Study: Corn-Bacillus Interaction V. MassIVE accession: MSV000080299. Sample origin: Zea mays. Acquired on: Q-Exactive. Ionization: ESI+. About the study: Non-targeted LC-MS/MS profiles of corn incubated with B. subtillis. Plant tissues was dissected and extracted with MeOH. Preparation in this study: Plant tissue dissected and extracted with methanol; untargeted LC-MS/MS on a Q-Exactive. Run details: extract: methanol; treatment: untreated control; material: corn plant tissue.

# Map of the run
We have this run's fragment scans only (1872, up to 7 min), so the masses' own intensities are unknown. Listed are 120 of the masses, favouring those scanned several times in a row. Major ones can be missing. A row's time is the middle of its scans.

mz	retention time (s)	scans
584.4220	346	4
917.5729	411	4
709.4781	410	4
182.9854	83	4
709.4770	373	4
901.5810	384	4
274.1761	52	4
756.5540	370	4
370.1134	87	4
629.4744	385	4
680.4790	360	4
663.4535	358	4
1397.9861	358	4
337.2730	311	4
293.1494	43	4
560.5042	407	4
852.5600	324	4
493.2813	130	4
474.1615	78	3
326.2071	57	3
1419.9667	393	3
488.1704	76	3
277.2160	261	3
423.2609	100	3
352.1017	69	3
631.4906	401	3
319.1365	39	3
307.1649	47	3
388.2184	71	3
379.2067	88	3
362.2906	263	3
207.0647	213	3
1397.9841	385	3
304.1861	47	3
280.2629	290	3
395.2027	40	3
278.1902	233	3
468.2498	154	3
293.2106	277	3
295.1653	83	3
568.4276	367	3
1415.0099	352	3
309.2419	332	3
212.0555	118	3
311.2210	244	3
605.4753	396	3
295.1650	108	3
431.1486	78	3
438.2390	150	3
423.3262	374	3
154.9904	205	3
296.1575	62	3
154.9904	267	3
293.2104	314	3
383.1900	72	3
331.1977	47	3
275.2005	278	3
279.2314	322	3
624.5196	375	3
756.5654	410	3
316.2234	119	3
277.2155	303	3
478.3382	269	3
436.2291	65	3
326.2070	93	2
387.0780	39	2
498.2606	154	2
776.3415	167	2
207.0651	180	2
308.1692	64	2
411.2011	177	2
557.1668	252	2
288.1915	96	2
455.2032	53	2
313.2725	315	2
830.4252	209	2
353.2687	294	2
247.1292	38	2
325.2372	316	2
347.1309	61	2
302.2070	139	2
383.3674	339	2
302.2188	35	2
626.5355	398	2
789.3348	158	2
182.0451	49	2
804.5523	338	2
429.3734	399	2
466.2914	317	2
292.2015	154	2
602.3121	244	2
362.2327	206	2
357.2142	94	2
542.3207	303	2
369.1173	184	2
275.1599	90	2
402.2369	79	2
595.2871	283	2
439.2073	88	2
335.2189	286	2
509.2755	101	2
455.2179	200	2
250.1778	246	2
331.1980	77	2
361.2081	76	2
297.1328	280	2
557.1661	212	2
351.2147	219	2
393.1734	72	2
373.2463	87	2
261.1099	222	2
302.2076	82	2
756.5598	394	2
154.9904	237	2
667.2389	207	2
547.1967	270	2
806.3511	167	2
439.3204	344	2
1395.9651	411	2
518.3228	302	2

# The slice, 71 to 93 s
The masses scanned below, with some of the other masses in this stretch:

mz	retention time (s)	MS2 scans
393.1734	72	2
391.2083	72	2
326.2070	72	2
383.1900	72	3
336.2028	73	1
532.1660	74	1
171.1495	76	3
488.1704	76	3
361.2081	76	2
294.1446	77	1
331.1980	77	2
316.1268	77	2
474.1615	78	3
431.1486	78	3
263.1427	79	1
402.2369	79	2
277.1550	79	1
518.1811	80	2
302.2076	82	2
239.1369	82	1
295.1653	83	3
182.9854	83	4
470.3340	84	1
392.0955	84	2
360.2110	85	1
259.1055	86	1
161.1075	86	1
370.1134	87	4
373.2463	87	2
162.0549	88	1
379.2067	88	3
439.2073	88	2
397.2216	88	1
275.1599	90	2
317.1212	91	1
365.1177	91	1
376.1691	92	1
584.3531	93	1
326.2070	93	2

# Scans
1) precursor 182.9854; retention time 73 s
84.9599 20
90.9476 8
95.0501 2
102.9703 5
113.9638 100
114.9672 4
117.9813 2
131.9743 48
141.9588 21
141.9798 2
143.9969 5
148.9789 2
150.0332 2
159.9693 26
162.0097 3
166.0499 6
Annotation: Likely inorganic or metal-containing ion. Estimated probability 0.80.

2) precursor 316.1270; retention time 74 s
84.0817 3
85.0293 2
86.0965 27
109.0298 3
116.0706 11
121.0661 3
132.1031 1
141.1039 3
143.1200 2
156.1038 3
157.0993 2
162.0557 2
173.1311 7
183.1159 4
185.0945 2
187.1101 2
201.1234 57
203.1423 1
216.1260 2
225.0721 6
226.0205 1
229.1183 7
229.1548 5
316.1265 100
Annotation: [M+Na]+ of C14H19N3O4; a weak lead is Phe-Gln, NC(=O)CCC(NC(=O)C(N)Cc1ccccc1)C(=O)O or something close to it. Estimated probability 0.69. Class: Carboxylic acids and derivatives. Another ion of the same compound would help confirm this.
Peak formulas, by exact mass:
316.1265: precursor
229.1183: C10H17N2O4+ (loss of C4H2NNa)
201.1234: C9H17N2O3+
185.0945: C11H14NaO+
116.0706: C5H10NO2+
86.0965: C5H12N+
84.0817: C5H10N+

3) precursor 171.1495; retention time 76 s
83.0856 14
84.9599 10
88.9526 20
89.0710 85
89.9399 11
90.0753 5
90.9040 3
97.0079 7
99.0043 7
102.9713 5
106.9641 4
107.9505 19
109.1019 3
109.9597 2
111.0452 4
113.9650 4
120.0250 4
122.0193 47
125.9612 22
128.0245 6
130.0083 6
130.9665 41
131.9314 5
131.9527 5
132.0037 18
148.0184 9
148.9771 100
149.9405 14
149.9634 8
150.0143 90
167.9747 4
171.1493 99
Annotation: Ion formula probably C9H19N2O+. A better scan would help confirm this. Some main peaks are unassigned, so the spectrum may be mixed.

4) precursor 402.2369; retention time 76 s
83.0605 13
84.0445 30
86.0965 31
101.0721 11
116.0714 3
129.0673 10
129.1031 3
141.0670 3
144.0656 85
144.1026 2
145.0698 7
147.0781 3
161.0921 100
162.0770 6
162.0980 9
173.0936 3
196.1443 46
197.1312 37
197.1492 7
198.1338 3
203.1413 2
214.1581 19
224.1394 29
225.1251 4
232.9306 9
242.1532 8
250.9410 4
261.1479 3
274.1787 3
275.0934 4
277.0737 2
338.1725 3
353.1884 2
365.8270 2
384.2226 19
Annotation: Likely formula C17H31N5O6 ([M+H]+, ion C17H32N5O6+). A better scan would help confirm this. Estimated probability 0.75.
Peak formulas, by exact mass:
384.2226: C17H30N5O5+ (loss of H2O)
224.1394: C11H18N3O2+
214.1581: C15H20N+
196.1443: C10H18N3O+
161.0921: C6H13N2O3+
144.0656: C6H10NO3+
101.0721: C4H9N2O+
86.0965: C5H12N+
84.0445: C4H6NO+
83.0605: C4H7N2+
Structure candidates for C17H31N5O6 [M+H]+, most likely first:
COC(=O)C(CCC(N)=O)NC(=O)C(CC(C)C)NC(=O)C(N)CCC(N)=O (in silico) (0.14)
none of these (0.86)

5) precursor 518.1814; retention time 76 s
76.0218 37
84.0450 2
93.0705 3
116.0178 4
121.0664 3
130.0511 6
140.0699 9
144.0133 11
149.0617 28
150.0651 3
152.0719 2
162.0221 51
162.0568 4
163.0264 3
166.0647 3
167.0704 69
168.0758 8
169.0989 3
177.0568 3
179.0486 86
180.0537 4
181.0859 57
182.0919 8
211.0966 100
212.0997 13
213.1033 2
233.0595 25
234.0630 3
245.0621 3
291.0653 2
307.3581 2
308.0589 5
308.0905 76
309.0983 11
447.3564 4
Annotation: Likely formula C21H31N3O10S ([M+H]+, ion C21H32N3O10S+). Estimated probability 0.88.
Peak formulas, by exact mass:
308.0589: C14H14NO5S+
211.0966: C11H15O4+
181.0859: C10H13O3+
167.0704: C9H11O3+
162.0221: C5H8NO3S+
140.0699: C7H10NO2+
76.0218: C2H6NS+
Structure candidates for C21H31N3O10S [M+H]+, most likely first:
COc1cc(C(CCO)SCC(NC(=O)CCC(N)C(=O)O)C(=O)NCC(=O)O)cc(OC)c1O (in silico) (0.22)
none of these (0.78)

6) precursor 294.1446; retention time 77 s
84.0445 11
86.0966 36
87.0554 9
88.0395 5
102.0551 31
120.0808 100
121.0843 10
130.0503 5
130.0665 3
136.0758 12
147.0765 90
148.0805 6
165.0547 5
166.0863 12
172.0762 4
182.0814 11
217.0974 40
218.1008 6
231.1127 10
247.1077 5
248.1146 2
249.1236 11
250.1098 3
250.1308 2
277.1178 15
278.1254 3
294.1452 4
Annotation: Comes out with scan 2, and the two masses fit one molecule, C14H19N3O4, as [M+Na]+ there and [M+H]+ here. [M+H]+ of C14H19N3O4; probably Phe-Gln, NC(=O)CCC(NC(=O)C(N)Cc1ccccc1)C(=O)O or a near isomer. Estimated probability 0.78. Class: Carboxylic acids and derivatives.
Peak formulas, by exact mass:
294.1452: precursor
277.1178: C14H17N2O4+ (loss of NH3)
249.1236: C13H17N2O3+ (loss of CH3NO)
247.1077: C13H15N2O3+ (loss of CH5NO)
231.1127: C13H15N2O2+ (loss of CH5NO2)
217.0974: C12H13N2O2+ (loss of C2H7NO2)
182.0814: C9H12NO3+
166.0863: C9H12NO2+
165.0547: C9H9O3+
147.0765: C5H11N2O3+
136.0758: C8H10NO+
130.0503: C5H8NO3+
120.0808: C8H10N+
102.0551: C4H8NO2+
88.0395: C3H6NO2+
87.0554: C3H7N2O+
86.0966: C5H12N+
84.0445: C4H6NO+

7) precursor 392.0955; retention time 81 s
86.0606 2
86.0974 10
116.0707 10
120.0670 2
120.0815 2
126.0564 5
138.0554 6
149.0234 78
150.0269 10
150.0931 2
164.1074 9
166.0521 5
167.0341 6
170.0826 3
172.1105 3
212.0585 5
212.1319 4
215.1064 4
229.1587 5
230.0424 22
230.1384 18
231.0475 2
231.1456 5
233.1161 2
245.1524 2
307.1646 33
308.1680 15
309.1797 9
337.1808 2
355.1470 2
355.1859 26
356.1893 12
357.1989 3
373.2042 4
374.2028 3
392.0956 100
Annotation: Likely formula C16H19NO9 ([M+Na]+, ion C16H19NNaO9+). Another ion of the same compound would help confirm this. Estimated probability 0.91.
Peak formulas, by exact mass:
392.0956: precursor
230.0424: C10H9NNaO4+
215.1064: C14H15O2+
172.1105: C10H15NNa+
167.0341: C8H7O4+
164.1074: C10H14NO+
149.0234: C8H5O3+
138.0554: C7H8NO2+
116.0707: C5H10NO2+
86.0974: C5H12N+

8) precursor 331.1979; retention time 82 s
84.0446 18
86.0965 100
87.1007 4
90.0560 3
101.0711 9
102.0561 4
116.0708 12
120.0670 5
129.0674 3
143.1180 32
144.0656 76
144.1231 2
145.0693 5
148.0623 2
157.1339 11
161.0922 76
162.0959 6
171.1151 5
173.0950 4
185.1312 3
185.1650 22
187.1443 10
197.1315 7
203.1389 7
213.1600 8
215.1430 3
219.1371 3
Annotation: Likely formula C14H26N4O5 ([M+H]+, ion C14H27N4O5+). Estimated probability 0.96.
Peak formulas, by exact mass:
213.1600: C11H21N2O2+
203.1389: C9H19N2O3+
187.1443: C9H19N2O2+
185.1650: C10H21N2O+
161.0922: C6H13N2O3+
157.1339: C8H17N2O+
144.0656: C6H10NO3+
143.1180: C7H15N2O+
116.0708: C5H10NO2+
101.0711: C4H9N2O+
86.0965: C5H12N+
84.0446: C4H6NO+

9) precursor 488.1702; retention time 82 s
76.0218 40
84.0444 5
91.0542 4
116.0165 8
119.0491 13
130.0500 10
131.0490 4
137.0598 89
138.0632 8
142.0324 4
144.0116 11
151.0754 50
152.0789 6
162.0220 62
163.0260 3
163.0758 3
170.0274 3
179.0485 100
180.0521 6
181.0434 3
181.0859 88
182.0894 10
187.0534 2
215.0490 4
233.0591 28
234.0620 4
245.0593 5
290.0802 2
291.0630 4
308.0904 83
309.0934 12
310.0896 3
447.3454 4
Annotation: Likely formula C20H29N3O9S ([M+H]+, ion C20H30N3O9S+). Estimated probability 0.99. Class: Carboxylic acids and derivatives.
Peak formulas, by exact mass:
181.0859: C10H13O3+
162.0220: C5H8NO3S+
151.0754: C9H11O2+
144.0116: C5H6NO2S+
137.0598: C8H9O2+
130.0500: C5H8NO3+
119.0491: C8H7O+
116.0165: C4H6NOS+
84.0444: C4H6NO+
76.0218: C2H6NS+
Structure candidates for C20H29N3O9S [M+H]+, most likely first:
COc1cc(C(CCO)SCC(NC(=O)CCC(N)C(=O)O)C(=O)NCC(=O)O)ccc1O (in silico) (0.18)
COc1cc(CC(CO)SCC(NC(=O)CCC(N)C(=O)O)C(=O)NCC(=O)O)ccc1O (0.06)
none of these (0.76)

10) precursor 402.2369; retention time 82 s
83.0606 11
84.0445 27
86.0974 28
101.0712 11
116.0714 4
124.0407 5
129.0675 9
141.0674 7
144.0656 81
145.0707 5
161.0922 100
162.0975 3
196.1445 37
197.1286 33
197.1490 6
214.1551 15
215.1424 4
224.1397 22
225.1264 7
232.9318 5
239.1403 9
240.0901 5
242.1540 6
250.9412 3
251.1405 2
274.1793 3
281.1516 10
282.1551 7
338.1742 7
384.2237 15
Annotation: Likely formula C17H31N5O6 ([M+H]+, ion C17H32N5O6+). Estimated probability 0.98. Class: Polypeptides.
Peak formulas, by exact mass:
384.2237: C17H30N5O5+ (loss of H2O)
282.1551: C12H20N5O3+
281.1516: C14H21N2O4+
239.1403: C12H19N2O3+
224.1397: C11H18N3O2+
214.1551: C10H20N3O2+
197.1286: C10H17N2O2+
196.1445: C10H18N3O+
161.0922: C6H13N2O3+
144.0656: C6H10NO3+
116.0714: C5H10NO2+
101.0712: C4H9N2O+
86.0974: C5H12N+
84.0445: C4H6NO+
83.0606: C4H7N2+
Structure candidates for C17H31N5O6 [M+H]+, most likely first:
COC(=O)C(CCC(N)=O)NC(=O)C(CC(C)C)NC(=O)C(N)CCC(N)=O (in silico) (0.19)
none of these (0.81)

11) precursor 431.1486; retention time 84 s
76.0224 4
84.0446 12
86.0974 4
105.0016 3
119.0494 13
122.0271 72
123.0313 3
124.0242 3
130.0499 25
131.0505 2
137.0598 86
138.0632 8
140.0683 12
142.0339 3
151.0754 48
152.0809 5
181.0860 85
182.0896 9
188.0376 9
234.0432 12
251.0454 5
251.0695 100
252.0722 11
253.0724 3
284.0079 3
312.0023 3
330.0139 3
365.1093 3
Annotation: Likely formula C18H26N2O8S ([M+H]+, ion C18H27N2O8S+). Estimated probability 0.99. Class: Carboxylic acids and derivatives.
Peak formulas, by exact mass:
234.0432: C8H12NO5S+
188.0376: C7H10NO3S+
181.0860: C10H13O3+
151.0754: C9H11O2+
137.0598: C8H9O2+
130.0499: C5H8NO3+
122.0271: C3H8NO2S+
119.0494: C8H7O+
84.0446: C4H6NO+
Structure candidates for C18H26N2O8S [M+H]+, most likely first:
COc1cc(C(CCO)SCC(NC(=O)CCC(N)C(=O)O)C(=O)O)ccc1O (in silico) (0.11)
none of these (0.89)

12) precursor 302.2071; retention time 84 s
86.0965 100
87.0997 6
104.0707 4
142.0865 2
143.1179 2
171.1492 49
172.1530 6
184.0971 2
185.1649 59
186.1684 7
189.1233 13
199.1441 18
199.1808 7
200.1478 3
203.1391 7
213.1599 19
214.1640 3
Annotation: Likely formula C14H27N3O4 ([M+H]+, ion C14H28N3O4+). Estimated probability 0.96. Class: Polypeptides.
Peak formulas, by exact mass:
213.1599: C11H21N2O2+ (loss of C3H7NO2)
203.1391: C9H19N2O3+ (loss of C5H9NO)
199.1808: C11H23N2O+
199.1441: C10H19N2O2+
189.1233: C8H17N2O3+
185.1649: C10H21N2O+
171.1492: C9H19N2O+
104.0707: C4H10NO2+
86.0965: C5H12N+

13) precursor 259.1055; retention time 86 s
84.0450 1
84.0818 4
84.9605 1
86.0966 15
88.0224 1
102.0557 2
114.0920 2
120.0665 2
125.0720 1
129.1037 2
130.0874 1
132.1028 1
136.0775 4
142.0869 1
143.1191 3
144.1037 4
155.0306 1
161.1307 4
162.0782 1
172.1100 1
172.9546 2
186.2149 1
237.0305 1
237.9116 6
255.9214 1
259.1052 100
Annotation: Likely formula C12H16N2O3 ([M+Na]+, ion C12H16N2NaO3+). Estimated probability 0.91. Class: Carboxylic acids and derivatives. Another ion of the same compound would help confirm this.
Peak formulas, by exact mass:
259.1052: precursor
172.1100: C10H15NNa+ (loss of C2HNO3)
142.0869: C7H12NO2+
132.1028: C6H14NO2+
130.0874: C6H12NO2+
125.0720: C6H9N2O+
120.0665: C4H10NO3+
114.0920: C6H12NO+
102.0557: C4H8NO2+
86.0966: C5H12N+
84.0818: C5H10N+
84.0450: C4H6NO+

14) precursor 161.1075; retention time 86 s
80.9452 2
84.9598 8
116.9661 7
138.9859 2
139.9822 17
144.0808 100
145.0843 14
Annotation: Likely formula C10H12N2 ([M+H]+, ion C10H13N2+). Estimated probability 0.98. Class: Indoles and derivatives.
Peak formulas, by exact mass:
144.0808: C10H10N+ (loss of NH3)
Structure candidates for C10H12N2 [M+H]+, most likely first:
Tryptamine, NCCc1c[nH]c2ccccc12 (0.38)
1-(1H-indol-3-yl)ethanamine, CC(N)c1c[nH]c2ccccc12 (0.03)
none of these (0.59)

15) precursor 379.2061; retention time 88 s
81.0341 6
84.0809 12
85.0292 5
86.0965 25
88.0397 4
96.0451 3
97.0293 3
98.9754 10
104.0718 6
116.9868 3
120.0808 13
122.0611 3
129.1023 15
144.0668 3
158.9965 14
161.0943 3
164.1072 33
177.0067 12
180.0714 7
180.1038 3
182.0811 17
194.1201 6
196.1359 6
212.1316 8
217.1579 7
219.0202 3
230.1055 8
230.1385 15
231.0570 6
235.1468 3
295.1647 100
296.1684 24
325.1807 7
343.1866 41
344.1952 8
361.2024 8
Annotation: Precursor loses 2 H2O to 343.1866. By mass alone: 120.0808 C8H10N+, 86.0965 C5H12N+, 85.0292 C4H5O2+, 84.0809 C5H10N+, 81.0341 C5H5O+. No confident formula. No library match.

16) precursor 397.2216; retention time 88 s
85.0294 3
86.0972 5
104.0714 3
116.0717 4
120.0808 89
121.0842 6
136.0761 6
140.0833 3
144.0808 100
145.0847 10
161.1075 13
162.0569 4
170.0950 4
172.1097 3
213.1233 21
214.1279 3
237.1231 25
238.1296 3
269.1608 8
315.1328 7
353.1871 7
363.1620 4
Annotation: By mass alone: 161.1075 C10H13N2+, 144.0808 C10H10N+, 136.0761 C8H10NO+, 120.0808 C8H10N+, 86.0972 C5H12N+. No confident formula. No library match.

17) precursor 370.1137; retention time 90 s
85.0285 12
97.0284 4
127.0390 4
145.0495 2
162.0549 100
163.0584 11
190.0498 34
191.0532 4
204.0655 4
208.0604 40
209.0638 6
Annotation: Appears at about the same time as scan 7, and the two masses fit one molecule, C16H19NO9, as [M+Na]+ there and [M+H]+ here. That would make the ion C16H20NO9+.
Peak formulas, by exact mass:
208.0604: C10H10NO4+
204.0655: C11H10NO3+
190.0498: C10H8NO3+
162.0549: C9H8NO2+
97.0284: C5H5O2+
85.0285: C4H5O2+
Structure candidates for C16H19NO9 [M+H]+, most likely first:
7-hydroxy-2-oxindole-3-acetic acid beta-glucoside, O=C(O)CC1C(=O)Nc2c(OC3OC(CO)C(O)C(O)C3O)cccc21 (0.15)
none of these (0.85)

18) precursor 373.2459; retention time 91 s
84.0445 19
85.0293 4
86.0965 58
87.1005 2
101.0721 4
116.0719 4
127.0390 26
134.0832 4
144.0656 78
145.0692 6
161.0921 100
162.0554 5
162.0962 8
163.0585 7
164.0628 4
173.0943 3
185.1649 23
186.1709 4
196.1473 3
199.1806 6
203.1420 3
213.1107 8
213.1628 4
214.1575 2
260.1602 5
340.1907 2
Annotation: Likely formula C17H32N4O5 ([M+H]+, ion C17H33N4O5+). Estimated probability 0.96.
Peak formulas, by exact mass:
260.1602: C11H22N3O4+
199.1806: C11H23N2O+
185.1649: C10H21N2O+
162.0554: C9H8NO2+
161.0921: C6H13N2O3+
144.0656: C6H10NO3+
127.0390: C6H7O3+
86.0965: C5H12N+
85.0293: C4H5O2+
84.0445: C4H6NO+

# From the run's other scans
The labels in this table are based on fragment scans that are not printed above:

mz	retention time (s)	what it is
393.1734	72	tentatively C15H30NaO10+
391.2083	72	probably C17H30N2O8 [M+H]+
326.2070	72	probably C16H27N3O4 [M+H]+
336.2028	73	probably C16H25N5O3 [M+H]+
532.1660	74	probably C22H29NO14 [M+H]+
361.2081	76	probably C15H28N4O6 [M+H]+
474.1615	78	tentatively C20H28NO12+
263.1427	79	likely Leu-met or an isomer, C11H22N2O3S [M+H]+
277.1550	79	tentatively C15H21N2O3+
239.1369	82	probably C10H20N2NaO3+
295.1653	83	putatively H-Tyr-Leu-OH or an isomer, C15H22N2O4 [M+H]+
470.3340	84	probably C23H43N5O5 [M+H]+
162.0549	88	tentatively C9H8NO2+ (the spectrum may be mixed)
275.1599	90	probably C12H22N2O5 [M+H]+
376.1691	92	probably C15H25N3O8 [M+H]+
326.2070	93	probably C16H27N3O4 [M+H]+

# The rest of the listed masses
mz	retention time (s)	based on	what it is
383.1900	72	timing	probably [M+Na]+ of the molecule that gives 361.2081 (C15H28N4O6)
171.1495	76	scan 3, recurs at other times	tentatively C9H19N2O+ (the spectrum may be mixed) (perhaps background, or a peak's tail)
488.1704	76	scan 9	probably C20H29N3O9S [M+H]+
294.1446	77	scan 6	likely Phe-Gln or an isomer, C14H19N3O4 [M+H]+
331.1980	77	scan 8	probably C14H26N4O5 [M+H]+
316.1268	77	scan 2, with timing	probably [M+Na]+ of the molecule that gives 294.1446 (likely Phe-Gln or an isomer)
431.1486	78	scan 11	probably C18H26N2O8S [M+H]+
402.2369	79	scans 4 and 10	probably C17H31N5O6 [M+H]+
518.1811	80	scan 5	probably C21H31N3O10S [M+H]+
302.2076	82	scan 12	probably C14H27N3O4 [M+H]+
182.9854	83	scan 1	probably an inorganic or metal-containing ion
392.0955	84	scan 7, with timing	probably [M+Na]+ of the molecule that gives 370.1134 (C16H19NO9)
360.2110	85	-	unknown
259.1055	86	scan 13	probably C12H16N2O3 [M+Na]+
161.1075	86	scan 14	probably C10H12N2 [M+H]+
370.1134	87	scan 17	probably C16H19NO9 [M+H]+
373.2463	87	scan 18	probably C17H32N4O5 [M+H]+
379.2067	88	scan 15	unknown
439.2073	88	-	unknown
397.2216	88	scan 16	unknown
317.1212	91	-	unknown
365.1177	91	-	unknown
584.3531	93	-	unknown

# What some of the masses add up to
- At 76 s, 2 masses probably come from one molecule, C15H28N4O6: 361.2081 [M+H]+ and 383.1900 [M+Na]+.
- At 77 s, 2 masses probably come from one molecule, likely Phe-Gln or an isomer (C14H19N3O4): 294.1446 [M+H]+ and 316.1268 [M+Na]+.
- At 87 s, 2 masses probably come from one molecule, C16H19NO9: 370.1134 [M+H]+ and 392.0955 [M+Na]+.